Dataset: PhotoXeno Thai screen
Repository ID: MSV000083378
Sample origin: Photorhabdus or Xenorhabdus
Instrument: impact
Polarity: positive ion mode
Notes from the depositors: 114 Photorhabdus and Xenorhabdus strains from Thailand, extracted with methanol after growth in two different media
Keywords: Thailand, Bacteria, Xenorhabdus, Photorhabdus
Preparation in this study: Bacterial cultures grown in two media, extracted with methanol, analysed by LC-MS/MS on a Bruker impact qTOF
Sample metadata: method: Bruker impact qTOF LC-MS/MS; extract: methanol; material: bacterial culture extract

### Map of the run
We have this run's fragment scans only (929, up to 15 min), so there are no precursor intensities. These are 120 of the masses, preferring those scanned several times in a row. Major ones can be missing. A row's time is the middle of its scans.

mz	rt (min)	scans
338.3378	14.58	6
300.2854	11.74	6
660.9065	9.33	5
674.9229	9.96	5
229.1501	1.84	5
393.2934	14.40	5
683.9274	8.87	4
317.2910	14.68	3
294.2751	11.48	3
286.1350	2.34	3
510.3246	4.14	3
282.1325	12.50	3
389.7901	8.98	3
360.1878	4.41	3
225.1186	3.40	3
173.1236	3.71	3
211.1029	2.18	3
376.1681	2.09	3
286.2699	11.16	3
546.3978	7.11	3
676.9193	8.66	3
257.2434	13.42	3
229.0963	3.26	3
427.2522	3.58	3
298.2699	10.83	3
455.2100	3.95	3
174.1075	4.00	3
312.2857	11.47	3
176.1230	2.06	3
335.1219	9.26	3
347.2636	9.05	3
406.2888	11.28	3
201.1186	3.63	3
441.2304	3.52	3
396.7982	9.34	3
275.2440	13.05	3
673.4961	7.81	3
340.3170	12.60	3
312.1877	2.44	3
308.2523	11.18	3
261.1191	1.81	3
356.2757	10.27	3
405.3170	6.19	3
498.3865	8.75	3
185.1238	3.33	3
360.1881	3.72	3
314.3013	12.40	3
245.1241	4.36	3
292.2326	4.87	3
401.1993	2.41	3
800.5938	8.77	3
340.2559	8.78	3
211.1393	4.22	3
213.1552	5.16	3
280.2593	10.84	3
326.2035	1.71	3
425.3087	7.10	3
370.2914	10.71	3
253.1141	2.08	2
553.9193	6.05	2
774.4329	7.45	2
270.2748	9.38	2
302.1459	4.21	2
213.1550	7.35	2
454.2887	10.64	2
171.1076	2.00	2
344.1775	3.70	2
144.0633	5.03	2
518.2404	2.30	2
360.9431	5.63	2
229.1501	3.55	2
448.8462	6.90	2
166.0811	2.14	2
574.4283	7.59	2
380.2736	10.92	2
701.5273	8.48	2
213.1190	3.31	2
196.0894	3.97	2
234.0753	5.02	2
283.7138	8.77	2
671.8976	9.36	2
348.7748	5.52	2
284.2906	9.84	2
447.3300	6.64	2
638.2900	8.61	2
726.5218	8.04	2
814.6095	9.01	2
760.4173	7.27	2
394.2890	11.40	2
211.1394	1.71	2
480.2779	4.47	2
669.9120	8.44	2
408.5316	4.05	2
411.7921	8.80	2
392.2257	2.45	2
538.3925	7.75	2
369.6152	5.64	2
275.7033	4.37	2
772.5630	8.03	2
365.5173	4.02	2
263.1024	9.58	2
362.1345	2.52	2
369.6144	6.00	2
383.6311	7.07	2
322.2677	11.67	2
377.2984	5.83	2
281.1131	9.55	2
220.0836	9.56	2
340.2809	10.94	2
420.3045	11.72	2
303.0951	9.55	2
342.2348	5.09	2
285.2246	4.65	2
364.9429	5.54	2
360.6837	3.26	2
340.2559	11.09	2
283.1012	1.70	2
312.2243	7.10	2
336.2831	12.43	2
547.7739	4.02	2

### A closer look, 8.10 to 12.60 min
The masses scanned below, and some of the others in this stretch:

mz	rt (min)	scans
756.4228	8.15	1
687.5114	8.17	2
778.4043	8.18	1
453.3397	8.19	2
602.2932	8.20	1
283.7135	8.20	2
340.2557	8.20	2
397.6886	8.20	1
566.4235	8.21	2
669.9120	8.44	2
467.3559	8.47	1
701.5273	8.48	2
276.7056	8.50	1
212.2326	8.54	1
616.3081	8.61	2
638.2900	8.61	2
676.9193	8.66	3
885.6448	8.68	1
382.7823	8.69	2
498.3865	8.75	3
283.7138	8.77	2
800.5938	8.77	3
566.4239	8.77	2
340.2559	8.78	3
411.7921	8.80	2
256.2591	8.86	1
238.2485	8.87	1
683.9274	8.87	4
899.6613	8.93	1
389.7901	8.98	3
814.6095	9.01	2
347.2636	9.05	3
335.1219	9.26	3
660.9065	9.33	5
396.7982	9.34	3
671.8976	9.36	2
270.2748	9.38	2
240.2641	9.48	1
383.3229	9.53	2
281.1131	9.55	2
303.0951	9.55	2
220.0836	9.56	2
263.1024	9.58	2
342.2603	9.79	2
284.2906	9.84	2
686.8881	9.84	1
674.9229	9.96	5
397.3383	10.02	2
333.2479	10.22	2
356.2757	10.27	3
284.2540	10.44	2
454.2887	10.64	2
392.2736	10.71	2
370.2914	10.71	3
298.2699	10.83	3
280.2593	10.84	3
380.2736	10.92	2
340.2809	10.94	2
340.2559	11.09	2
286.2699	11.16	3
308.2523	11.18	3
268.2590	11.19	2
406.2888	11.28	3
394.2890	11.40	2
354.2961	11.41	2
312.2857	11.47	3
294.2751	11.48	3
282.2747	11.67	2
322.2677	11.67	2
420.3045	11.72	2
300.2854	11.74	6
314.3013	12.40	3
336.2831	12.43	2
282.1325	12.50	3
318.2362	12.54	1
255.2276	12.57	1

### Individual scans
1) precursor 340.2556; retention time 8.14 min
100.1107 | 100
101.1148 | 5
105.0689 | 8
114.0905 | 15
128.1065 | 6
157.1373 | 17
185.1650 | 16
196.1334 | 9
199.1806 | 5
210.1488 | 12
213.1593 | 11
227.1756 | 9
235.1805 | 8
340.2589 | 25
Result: By mass alone: 100.1107 C6H14N+. Ranked ion formulas (unconfirmed): C18H34N3O3+ 0.23. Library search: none.

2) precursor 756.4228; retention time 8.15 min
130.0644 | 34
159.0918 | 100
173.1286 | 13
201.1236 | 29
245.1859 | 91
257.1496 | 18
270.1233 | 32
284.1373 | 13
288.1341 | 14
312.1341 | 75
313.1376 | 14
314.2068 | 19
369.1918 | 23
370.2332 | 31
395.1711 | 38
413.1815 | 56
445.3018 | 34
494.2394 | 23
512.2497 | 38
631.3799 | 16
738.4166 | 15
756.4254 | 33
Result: Tentatively CCC(C)C1NC(=O)C(C(C)C)NC(=O)C(C(C)O)NC(=O)C(Cc2c[nH]c3ccccc23)NC(=O)C(NC(C)=O)C(C)OC(=O)C(CC(C)C)NC1=O or a related isomer (C38H57N7O9, [M+H]+). Confidence 0.52. Class: Peptidomimetics.
Peaks:
756.4254: C38H58N7O9+ precursor
738.4166: C38H56N7O8+ (H2O lost)
512.2497: C26H34N5O6+
284.1373: C16H18N3O2+
201.1236: C9H17N2O3+
173.1286: C8H17N2O2+
159.0918: C10H11N2+
130.0644: C9H8N+
Ranked candidates for C38H57N7O9 [M+H]+:
CCC(C)C1NC(=O)C(C(C)C)NC(=O)C(C(C)O)NC(=O)C(Cc2c[nH]c3ccccc23)NC(=O)C(NC(C)=O)C(C)OC(=O)C(CC(C)C)NC1=O (0.38)
something else (0.62)

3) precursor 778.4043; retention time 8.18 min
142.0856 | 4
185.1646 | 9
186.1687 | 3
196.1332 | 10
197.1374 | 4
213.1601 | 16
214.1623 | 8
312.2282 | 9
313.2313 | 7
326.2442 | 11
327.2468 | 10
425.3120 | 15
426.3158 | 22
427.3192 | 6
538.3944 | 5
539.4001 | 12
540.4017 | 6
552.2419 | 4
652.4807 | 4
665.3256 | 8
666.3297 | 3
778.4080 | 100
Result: Elutes with scan 2, and together they fit one molecule, C38H57N7O9, as [M+H]+ there and [M+Na]+ here. Tentatively CCC(C)C1NC(=O)C(C(C)C)NC(=O)C(C(C)O)NC(=O)C(Cc2c[nH]c3ccccc23)NC(=O)C(NC(C)=O)C(C)OC(=O)C(CC(C)C)NC1=O or a related isomer (C38H57N7O9, [M+Na]+). Another ion of the same compound would help confirm this. Confidence 0.51.
Peaks:
778.4080: C38H57N7NaO9+ precursor
196.1332: C11H18NO2+
185.1646: C10H21N2O+
142.0856: C7H12NO2+

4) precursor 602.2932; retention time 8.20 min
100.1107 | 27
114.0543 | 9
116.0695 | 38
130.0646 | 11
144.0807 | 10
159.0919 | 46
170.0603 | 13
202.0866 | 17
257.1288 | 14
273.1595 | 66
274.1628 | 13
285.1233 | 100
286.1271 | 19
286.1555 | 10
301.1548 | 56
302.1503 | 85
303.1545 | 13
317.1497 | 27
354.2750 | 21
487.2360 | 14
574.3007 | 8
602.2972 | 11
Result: Likely formula C33H39N5O6 ([M+H]+, ion C33H40N5O6+). Confidence 0.82.
Peaks:
602.2972: C33H40N5O6+ precursor
574.3007: C32H40N5O5+ (CO lost)
487.2360: C28H31N4O4+
202.0866: C12H12NO2+
170.0603: C11H8NO+
159.0919: C10H11N2+
144.0807: C10H10N+
130.0646: C9H8N+
116.0695: C5H10NO2+
114.0543: C5H8NO2+
100.1107: C6H14N+

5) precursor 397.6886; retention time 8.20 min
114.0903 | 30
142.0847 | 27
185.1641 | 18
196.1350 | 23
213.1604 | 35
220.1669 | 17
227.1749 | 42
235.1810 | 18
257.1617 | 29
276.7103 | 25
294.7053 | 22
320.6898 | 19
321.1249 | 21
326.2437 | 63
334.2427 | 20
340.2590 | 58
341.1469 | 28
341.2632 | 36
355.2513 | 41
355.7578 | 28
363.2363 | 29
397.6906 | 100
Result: No formula scored well. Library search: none.

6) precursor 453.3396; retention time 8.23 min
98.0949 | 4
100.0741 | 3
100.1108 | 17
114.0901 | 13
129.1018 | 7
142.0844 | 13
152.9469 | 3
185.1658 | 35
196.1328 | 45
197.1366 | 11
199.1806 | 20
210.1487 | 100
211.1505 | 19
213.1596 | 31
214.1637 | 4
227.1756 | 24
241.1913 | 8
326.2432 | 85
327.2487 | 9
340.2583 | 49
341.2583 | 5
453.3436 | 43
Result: Best ion formula, uncertain: C24H45N4O4+. Confidence 0.55.
Peaks:
453.3436: C24H45N4O4+ precursor
341.2583: C22H33N2O+
213.1596: C11H21N2O2+
210.1487: C12H20NO2+
199.1806: C11H23N2O+
196.1328: C11H18NO2+
185.1658: C10H21N2O+
142.0844: C7H12NO2+
114.0901: C6H12NO+
100.1108: C6H14N+

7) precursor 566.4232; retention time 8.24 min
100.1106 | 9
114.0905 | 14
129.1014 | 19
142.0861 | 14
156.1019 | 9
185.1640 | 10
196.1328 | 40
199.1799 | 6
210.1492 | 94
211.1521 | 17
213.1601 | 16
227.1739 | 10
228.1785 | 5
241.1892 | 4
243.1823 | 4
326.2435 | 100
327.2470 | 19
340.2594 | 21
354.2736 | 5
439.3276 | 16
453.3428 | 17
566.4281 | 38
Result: Best ion formula, uncertain: C30H56N5O5+. Confidence 0.61.
Peaks:
566.4281: C30H56N5O5+ precursor
354.2736: C19H36N3O3+
340.2594: C18H34N3O3+
326.2435: C17H32N3O3+
241.1892: C13H25N2O2+
228.1785: C10H22N5O+
227.1739: C12H23N2O2+
210.1492: C12H20NO2+
199.1799: C11H23N2O+
196.1328: C11H18NO2+
185.1640: C10H21N2O+
156.1019: C8H14NO2+
142.0861: C7H12NO2+
114.0905: C6H12NO+
100.1106: C6H14N+

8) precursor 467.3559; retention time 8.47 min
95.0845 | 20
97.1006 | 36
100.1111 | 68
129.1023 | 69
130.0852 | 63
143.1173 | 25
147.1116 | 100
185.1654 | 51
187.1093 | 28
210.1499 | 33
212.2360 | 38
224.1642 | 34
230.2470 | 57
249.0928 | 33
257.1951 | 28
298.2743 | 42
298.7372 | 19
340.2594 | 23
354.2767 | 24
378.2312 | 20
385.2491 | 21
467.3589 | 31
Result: By mass alone: 100.1111 C6H14N+, 97.1006 C7H13+. No formula scored well. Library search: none.

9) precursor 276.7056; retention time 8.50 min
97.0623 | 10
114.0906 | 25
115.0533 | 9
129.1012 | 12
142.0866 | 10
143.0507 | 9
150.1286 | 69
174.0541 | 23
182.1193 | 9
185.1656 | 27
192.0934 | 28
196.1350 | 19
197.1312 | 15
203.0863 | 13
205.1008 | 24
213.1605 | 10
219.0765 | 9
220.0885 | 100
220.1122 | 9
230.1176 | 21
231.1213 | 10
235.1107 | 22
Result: No formula scored well. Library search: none.

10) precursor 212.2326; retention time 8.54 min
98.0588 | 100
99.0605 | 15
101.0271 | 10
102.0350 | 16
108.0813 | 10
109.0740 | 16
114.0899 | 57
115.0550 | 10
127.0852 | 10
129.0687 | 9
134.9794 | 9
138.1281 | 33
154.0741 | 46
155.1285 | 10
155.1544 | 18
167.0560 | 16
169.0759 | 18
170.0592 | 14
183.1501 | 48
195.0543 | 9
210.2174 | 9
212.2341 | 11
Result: No formula scored well. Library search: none.

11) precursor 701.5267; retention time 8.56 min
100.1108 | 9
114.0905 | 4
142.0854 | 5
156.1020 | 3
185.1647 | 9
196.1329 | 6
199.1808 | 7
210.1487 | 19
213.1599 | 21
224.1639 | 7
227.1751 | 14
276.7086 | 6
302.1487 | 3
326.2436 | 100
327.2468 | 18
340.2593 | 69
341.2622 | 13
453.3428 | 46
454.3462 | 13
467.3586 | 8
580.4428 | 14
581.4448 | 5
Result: Likely Rhabdopeptide 700.5, CNC(C(=O)N(C)C(CC(C)C)C(=O)N(C)C(C(=O)N(C)C(C(=O)N(C)C(C(=O)NCCc1ccccc1)C(C)C)C(C)C)C(C)C)C(C)C or a close isomer (C39H68N6O5, [M+H]+). Confidence 0.72.
Peaks:
227.1751: C12H23N2O2+
224.1639: C13H22NO2+
213.1599: C11H21N2O2+
210.1487: C12H20NO2+
199.1808: C11H23N2O+
196.1329: C11H18NO2+
185.1647: C10H21N2O+
142.0854: C7H12NO2+
100.1108: C6H14N+

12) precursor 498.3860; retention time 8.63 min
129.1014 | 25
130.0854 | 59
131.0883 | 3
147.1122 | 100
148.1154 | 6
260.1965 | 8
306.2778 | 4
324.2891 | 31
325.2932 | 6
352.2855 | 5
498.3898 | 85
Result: Likely formula C27H51N3O5 ([M+H]+, ion C27H52N3O5+). Confidence 0.81.
Peaks:
498.3898: C27H52N3O5+ precursor
324.2891: C20H38NO2+
147.1122: C6H15N2O2+
130.0854: C6H12NO2+

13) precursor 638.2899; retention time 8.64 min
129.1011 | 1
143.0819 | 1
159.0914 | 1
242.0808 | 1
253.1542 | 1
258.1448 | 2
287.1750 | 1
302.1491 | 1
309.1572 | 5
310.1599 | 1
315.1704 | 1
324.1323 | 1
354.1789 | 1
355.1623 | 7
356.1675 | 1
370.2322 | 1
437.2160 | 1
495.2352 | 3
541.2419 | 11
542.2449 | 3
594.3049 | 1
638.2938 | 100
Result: Best ion formula, uncertain: C34H41N5NaO6+. Confidence 0.61.
Peaks:
638.2938: C34H41N5NaO6+ precursor
594.3049: C33H41N5NaO4+ (CO2 lost)
242.0808: C14H12NO3+
159.0914: C10H11N2+

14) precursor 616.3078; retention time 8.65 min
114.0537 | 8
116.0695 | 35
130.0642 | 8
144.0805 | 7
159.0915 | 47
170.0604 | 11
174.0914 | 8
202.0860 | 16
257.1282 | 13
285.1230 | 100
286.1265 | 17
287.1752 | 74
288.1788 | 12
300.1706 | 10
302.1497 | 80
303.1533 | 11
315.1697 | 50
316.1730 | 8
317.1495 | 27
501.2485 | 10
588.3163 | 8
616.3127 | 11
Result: Likely formula C34H41N5O6 ([M+H]+, ion C34H42N5O6+). Confidence 0.83. Class: Peptidomimetics.
Peaks:
616.3127: C34H42N5O6+ precursor
588.3163: C33H42N5O5+ (CO lost)
501.2485: C29H33N4O4+
202.0860: C12H12NO2+
174.0914: C11H12NO+
170.0604: C11H8NO+
159.0915: C10H11N2+
144.0805: C10H10N+
130.0642: C9H8N+
116.0695: C5H10NO2+
114.0537: C5H8NO2+

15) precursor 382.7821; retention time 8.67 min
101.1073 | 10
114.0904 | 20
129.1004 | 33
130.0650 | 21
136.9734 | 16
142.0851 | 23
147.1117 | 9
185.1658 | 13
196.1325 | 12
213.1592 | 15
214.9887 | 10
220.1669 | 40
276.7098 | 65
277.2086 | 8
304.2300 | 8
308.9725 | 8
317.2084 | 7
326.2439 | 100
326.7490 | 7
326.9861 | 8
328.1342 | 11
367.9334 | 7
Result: By mass alone: 101.1073 C5H13N2+. No formula scored well. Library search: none.

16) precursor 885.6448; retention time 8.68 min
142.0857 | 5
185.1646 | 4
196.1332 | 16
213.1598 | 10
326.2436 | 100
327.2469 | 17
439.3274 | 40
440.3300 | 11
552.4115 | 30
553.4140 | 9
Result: Likely formula C48H84N8O7 ([M+H]+, ion C48H85N8O7+). Confidence 0.89.
Peaks:
213.1598: C11H21N2O2+
196.1332: C11H18NO2+
185.1646: C10H21N2O+
142.0857: C7H12NO2+
Ranked candidates for C48H84N8O7 [M+H]+:
CNC(C(=O)NC(C(=O)N(C)C(C(=O)N(C)C(C(=O)NC(C(=O)N(C)C(C(=O)N(C)C(C(=O)NCCc1ccccc1)C(C)C)C(C)C)C(C)C)C(C)C)C(C)C)C(C)C)C(C)C (0.19)
CNC(C(=O)NC(C(=O)N(C)C(C(=O)N(C)C(C(=O)N(C)C(C(=O)NC(C(=O)N(C)C(C(=O)NCCc1ccccc1)C(C)C)C(C)C)C(C)C)C(C)C)C(C)C)C(C)C)C(C)C (in silico) (0.16)
something else (0.65)

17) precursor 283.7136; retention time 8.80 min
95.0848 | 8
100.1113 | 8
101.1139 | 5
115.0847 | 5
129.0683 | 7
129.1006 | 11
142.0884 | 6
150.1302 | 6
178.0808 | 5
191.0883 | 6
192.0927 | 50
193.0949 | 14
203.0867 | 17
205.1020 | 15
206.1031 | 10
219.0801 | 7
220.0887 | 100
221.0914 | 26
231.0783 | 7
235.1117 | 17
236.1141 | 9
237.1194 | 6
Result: No formula scored well. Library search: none.

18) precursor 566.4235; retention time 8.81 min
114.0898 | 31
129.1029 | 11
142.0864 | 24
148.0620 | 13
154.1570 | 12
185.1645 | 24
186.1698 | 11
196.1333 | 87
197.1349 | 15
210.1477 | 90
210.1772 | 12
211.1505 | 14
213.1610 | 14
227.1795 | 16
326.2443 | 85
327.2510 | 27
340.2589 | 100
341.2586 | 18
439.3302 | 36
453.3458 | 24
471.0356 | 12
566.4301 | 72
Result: Best ion formula, uncertain: C30H56N5O5+. Confidence 0.61.
Peaks:
566.4301: C30H56N5O5+ precursor
340.2589: C18H34N3O3+
327.2510: C19H35O4+
326.2443: C17H32N3O3+
227.1795: C17H23+
210.1477: C12H20NO2+
196.1333: C11H18NO2+
185.1645: C10H21N2O+
154.1570: C10H20N+
148.0620: C6H6N5+
142.0864: C7H12NO2+
114.0898: C6H12NO+

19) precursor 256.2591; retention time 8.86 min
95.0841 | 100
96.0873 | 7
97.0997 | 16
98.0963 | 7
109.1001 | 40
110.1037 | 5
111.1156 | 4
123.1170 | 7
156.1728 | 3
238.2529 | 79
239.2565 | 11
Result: By mass alone: 97.0997 C7H13+. Ranked ion formulas (unconfirmed): C16H34NO+ 0.39. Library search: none.

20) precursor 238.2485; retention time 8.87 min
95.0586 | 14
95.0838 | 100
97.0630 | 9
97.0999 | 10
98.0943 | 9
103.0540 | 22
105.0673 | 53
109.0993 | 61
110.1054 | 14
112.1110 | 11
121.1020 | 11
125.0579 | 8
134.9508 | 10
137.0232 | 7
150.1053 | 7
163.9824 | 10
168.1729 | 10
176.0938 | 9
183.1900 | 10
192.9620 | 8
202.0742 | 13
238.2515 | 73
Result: Likely formula C16H31N ([M+H]+, ion C16H32N+). This scan alone may not settle the call. Confidence 0.70.
Peaks:
238.2515: C16H32N+ precursor
168.1729: C11H22N+ (C5H10 lost)
121.1020: C9H13+
112.1110: C7H14N+
109.0993: C8H13+
98.0943: C6H12N+
97.0999: C7H13+
95.0838: C7H11+

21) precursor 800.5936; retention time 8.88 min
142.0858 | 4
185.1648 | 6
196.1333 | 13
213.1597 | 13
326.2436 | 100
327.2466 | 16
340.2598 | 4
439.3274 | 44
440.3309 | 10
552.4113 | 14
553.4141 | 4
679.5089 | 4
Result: Likely formula C44H77N7O6 ([M+H]+, ion C44H78N7O6+). Confidence 0.78. Class: Carboxylic acids and derivatives.
Peaks:
213.1597: C11H21N2O2+
196.1333: C11H18NO2+
185.1648: C10H21N2O+
142.0858: C7H12NO2+
Ranked candidates for C44H77N7O6 [M+H]+:
CNC(C(=O)NC(C(=O)N(C)C(C(=O)N(C)C(C(=O)N(C)C(C(=O)N(C)C(CC(C)C)C(=O)NCCc1ccccc1)C(C)C)C(C)C)C(C)C)C(C)C)C(C)C (in silico) (0.12)
Rhabdopeptide 5, CNC(CC(C)C)C(=O)N(C)C(C(=O)NC(C(=O)N(C)C(C(=O)N(C)C(C(=O)N(C)C(C(=O)NCCc1ccccc1)C(C)C)C(C)C)C(C)C)C(C)C)C(C)C (0.06)
something else (0.82)

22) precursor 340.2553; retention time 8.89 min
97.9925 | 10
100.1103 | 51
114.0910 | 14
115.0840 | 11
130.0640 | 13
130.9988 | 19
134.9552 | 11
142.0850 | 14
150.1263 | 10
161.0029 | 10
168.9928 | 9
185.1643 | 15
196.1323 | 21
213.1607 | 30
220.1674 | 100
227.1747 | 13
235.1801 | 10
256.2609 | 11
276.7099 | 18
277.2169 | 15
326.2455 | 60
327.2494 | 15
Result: By mass alone: 115.0840 C5H11N2O+, 100.1103 C6H14N+. Ranked ion formulas (unconfirmed): C18H34N3O3+ 0.16. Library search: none.

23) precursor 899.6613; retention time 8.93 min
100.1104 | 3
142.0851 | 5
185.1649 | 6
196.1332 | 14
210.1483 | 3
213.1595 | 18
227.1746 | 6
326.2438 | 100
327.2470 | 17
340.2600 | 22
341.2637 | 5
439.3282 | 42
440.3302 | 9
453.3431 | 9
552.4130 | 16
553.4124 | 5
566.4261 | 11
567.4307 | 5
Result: Tentatively CNC(C(=O)NC(C(=O)N(C)C(C(=O)N(C)C(C(=O)N(C)C(C(=O)N(C)C(C(=O)N(C)C(C(=O)NCCc1ccccc1)C(C)C)C(C)C)C(C)C)C(C)C)C(C)C)C(C)C)C(C)C or a related isomer (C49H86N8O7, [M+H]+). Confidence 0.63.
Peaks:
227.1746: C12H23N2O2+
213.1595: C11H21N2O2+
196.1332: C11H18NO2+
185.1649: C10H21N2O+
142.0851: C7H12NO2+

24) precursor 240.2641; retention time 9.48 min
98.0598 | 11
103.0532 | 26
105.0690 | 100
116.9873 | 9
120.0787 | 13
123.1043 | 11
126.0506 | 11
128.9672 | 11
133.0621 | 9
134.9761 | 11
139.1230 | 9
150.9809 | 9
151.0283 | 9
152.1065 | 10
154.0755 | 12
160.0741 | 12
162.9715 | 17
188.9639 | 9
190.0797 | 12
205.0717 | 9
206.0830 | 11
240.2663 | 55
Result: No formula scored well. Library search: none.

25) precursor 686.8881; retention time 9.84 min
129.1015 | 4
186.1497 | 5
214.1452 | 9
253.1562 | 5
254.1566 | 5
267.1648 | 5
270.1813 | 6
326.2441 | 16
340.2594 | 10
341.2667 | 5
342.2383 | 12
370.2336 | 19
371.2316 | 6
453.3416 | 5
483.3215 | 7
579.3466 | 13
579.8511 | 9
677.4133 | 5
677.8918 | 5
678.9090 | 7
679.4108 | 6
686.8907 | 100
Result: No formula scored well. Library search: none.

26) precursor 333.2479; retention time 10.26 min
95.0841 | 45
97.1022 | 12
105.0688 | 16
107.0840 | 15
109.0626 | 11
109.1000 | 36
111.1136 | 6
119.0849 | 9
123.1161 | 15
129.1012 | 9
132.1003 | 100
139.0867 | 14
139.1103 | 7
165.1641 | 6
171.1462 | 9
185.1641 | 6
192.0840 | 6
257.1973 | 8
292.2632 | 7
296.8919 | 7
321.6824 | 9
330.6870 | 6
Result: By mass alone: 165.1641 C12H21+, 97.1022 C7H13+. Ranked ion formulas (unconfirmed): C20H33N2O2+ 0.12. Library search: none.

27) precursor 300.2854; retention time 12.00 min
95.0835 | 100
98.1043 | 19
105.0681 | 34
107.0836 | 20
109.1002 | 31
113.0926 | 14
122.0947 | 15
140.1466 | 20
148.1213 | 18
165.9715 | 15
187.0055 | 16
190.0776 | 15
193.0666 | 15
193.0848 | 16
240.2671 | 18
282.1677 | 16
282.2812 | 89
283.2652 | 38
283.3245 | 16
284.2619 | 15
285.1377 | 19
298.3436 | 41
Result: Composition C18H38NO2+; not identified further. This scan alone may not settle the call. Much of the strong signal is not assigned to this ion.

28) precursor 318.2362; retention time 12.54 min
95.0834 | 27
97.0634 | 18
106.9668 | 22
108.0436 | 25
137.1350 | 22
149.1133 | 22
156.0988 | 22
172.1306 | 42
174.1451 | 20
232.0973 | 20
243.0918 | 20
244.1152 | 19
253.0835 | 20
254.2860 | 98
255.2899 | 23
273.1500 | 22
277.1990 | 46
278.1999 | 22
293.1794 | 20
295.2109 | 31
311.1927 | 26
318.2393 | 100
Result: Best ion formula, uncertain: C18H33NNaO2+. Another ion of the same compound would help confirm this. Much of the strong signal is not assigned to this ion.

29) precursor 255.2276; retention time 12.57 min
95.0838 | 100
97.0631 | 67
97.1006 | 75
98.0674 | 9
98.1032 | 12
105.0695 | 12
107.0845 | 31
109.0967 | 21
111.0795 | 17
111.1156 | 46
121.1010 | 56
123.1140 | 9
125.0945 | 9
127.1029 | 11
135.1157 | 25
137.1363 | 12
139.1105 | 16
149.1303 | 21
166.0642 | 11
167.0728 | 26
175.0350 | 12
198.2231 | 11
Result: By mass alone: 111.1156 C8H15+. Ranked ion formulas (unconfirmed): C16H31O2+ 0.10. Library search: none.

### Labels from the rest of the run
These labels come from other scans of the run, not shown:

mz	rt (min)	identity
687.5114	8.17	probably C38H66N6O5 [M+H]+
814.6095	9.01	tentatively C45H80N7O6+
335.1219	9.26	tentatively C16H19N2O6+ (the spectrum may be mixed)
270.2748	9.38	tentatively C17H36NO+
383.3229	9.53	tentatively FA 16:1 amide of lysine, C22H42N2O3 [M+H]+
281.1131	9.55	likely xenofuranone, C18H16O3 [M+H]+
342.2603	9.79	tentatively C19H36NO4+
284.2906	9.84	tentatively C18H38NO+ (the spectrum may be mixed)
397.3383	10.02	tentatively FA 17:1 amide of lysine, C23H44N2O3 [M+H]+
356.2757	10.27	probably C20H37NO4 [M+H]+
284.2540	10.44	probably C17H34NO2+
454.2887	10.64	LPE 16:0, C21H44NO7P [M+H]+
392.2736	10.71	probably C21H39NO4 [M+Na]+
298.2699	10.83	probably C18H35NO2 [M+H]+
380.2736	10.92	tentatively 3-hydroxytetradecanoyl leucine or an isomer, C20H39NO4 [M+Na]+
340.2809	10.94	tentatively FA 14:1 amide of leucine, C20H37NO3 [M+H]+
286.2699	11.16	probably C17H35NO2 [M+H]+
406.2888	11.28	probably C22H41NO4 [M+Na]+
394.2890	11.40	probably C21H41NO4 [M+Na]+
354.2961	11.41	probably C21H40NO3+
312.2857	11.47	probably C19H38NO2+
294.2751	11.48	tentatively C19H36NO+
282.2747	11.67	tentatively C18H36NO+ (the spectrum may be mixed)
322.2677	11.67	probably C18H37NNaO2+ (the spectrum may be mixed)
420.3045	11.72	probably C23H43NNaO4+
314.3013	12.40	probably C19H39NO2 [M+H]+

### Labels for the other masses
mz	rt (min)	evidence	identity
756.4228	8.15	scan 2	tentatively CCC(C)C1NC(=O)C(C(C)C)NC(=O)C(C(C)O)NC(=O)C(Cc2c[nH]c3ccccc23)NC(=O)C(NC(C)=O)C(C)OC(=O)C(CC(C)C)NC1=O or an isomer, C38H57N7O9 [M+H]+
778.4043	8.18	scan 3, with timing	probably [M+Na]+ of the molecule that gives 756.4228 (C38H57N7O9)
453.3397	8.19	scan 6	tentatively C24H45N4O4+
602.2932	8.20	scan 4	probably C33H39N5O6 [M+H]+
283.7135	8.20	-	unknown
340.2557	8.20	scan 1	unknown
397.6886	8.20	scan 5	unknown
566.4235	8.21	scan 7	tentatively C30H56N5O5+
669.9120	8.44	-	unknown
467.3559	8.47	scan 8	unknown
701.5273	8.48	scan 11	likely Rhabdopeptide 700.5 or an isomer, C39H68N6O5 [M+H]+
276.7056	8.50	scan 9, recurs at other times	unknown (perhaps background, or a peak's tail)
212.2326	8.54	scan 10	unknown
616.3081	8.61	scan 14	probably C34H41N5O6 [M+H]+
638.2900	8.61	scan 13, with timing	probably [M+Na]+ of the molecule that gives 616.3081 (C34H41N5O6)
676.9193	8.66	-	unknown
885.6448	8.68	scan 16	probably C48H84N8O7 [M+H]+
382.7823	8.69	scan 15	unknown
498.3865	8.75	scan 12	probably C27H51N3O5 [M+H]+
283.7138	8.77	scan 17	unknown
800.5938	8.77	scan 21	probably C44H77N7O6 [M+H]+
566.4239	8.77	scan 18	tentatively C30H56N5O5+
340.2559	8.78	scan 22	unknown
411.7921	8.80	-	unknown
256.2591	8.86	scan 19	unknown
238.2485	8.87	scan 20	probably C16H31N [M+H]+
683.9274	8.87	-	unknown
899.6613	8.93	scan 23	tentatively CNC(C(=O)NC(C(=O)N(C)C(C(=O)N(C)C(C(=O)N(C)C(C(=O)N(C)C(C(=O)N(C)C(C(=O)NCCc1ccccc1)C(C)C)C(C)C)C(C)C)C(C)C)C(C)C)C(C)C)C(C)C or an isomer, C49H86N8O7 [M+H]+
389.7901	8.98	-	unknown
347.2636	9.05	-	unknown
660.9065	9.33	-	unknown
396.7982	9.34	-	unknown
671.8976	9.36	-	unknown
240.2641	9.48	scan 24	unknown
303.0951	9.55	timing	probably [M+Na]+ of the molecule that gives 281.1131 (likely xenofuranone)
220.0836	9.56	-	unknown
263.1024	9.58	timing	probably [M+H-H2O]+ of the molecule that gives 281.1131 (likely xenofuranone)
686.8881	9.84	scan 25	unknown
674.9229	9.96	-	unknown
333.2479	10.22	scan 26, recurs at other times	unknown (perhaps background, or a peak's tail)
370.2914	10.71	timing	probably [M+H]+ of the molecule that gives 392.2736 (C21H39NO4)
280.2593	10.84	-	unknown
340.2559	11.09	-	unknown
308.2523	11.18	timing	probably [M+Na]+ of the molecule that gives 286.2699 (C17H35NO2)
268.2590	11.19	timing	probably [M+H-H2O]+ of the molecule that gives 286.2699 (C17H35NO2)
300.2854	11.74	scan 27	probably C18H38NO2+ (the spectrum may be mixed)
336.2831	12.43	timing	probably [M+Na]+ of the molecule that gives 314.3013 (C19H39NO2)
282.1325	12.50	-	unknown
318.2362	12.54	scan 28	tentatively C18H33NNaO2+ (the spectrum may be mixed)
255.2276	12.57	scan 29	unknown

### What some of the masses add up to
- At 8.15 min, 2 masses probably come from one molecule, tentatively CCC(C)C1NC(=O)C(C(C)C)NC(=O)C(C(C)O)NC(=O)C(Cc2c[nH]c3ccccc23)NC(=O)C(NC(C)=O)C(C)OC(=O)C(CC(C)C)NC1=O or an isomer (C38H57N7O9): 756.4228 [M+H]+ and 778.4043 [M+Na]+.
- At 8.61 min, 2 masses probably come from one molecule, C34H41N5O6: 616.3081 [M+H]+ and 638.2900 [M+Na]+.
- At 9.55 min, 3 masses probably come from one molecule, likely xenofuranone (C18H16O3): 281.1131 [M+H]+, 303.0951 [M+Na]+ and 263.1024 [M+H-H2O]+.
- At 10.71 min, 2 masses probably come from one molecule, C21H39NO4: 392.2736 [M+Na]+ and 370.2914 [M+H]+.
- At 11.16 min, 3 masses probably come from one molecule, C17H35NO2: 286.2699 [M+H]+, 308.2523 [M+Na]+ and 268.2590 [M+H-H2O]+.
- At 12.40 min, 2 masses probably come from one molecule, C19H39NO2: 314.3013 [M+H]+ and 336.2831 [M+Na]+.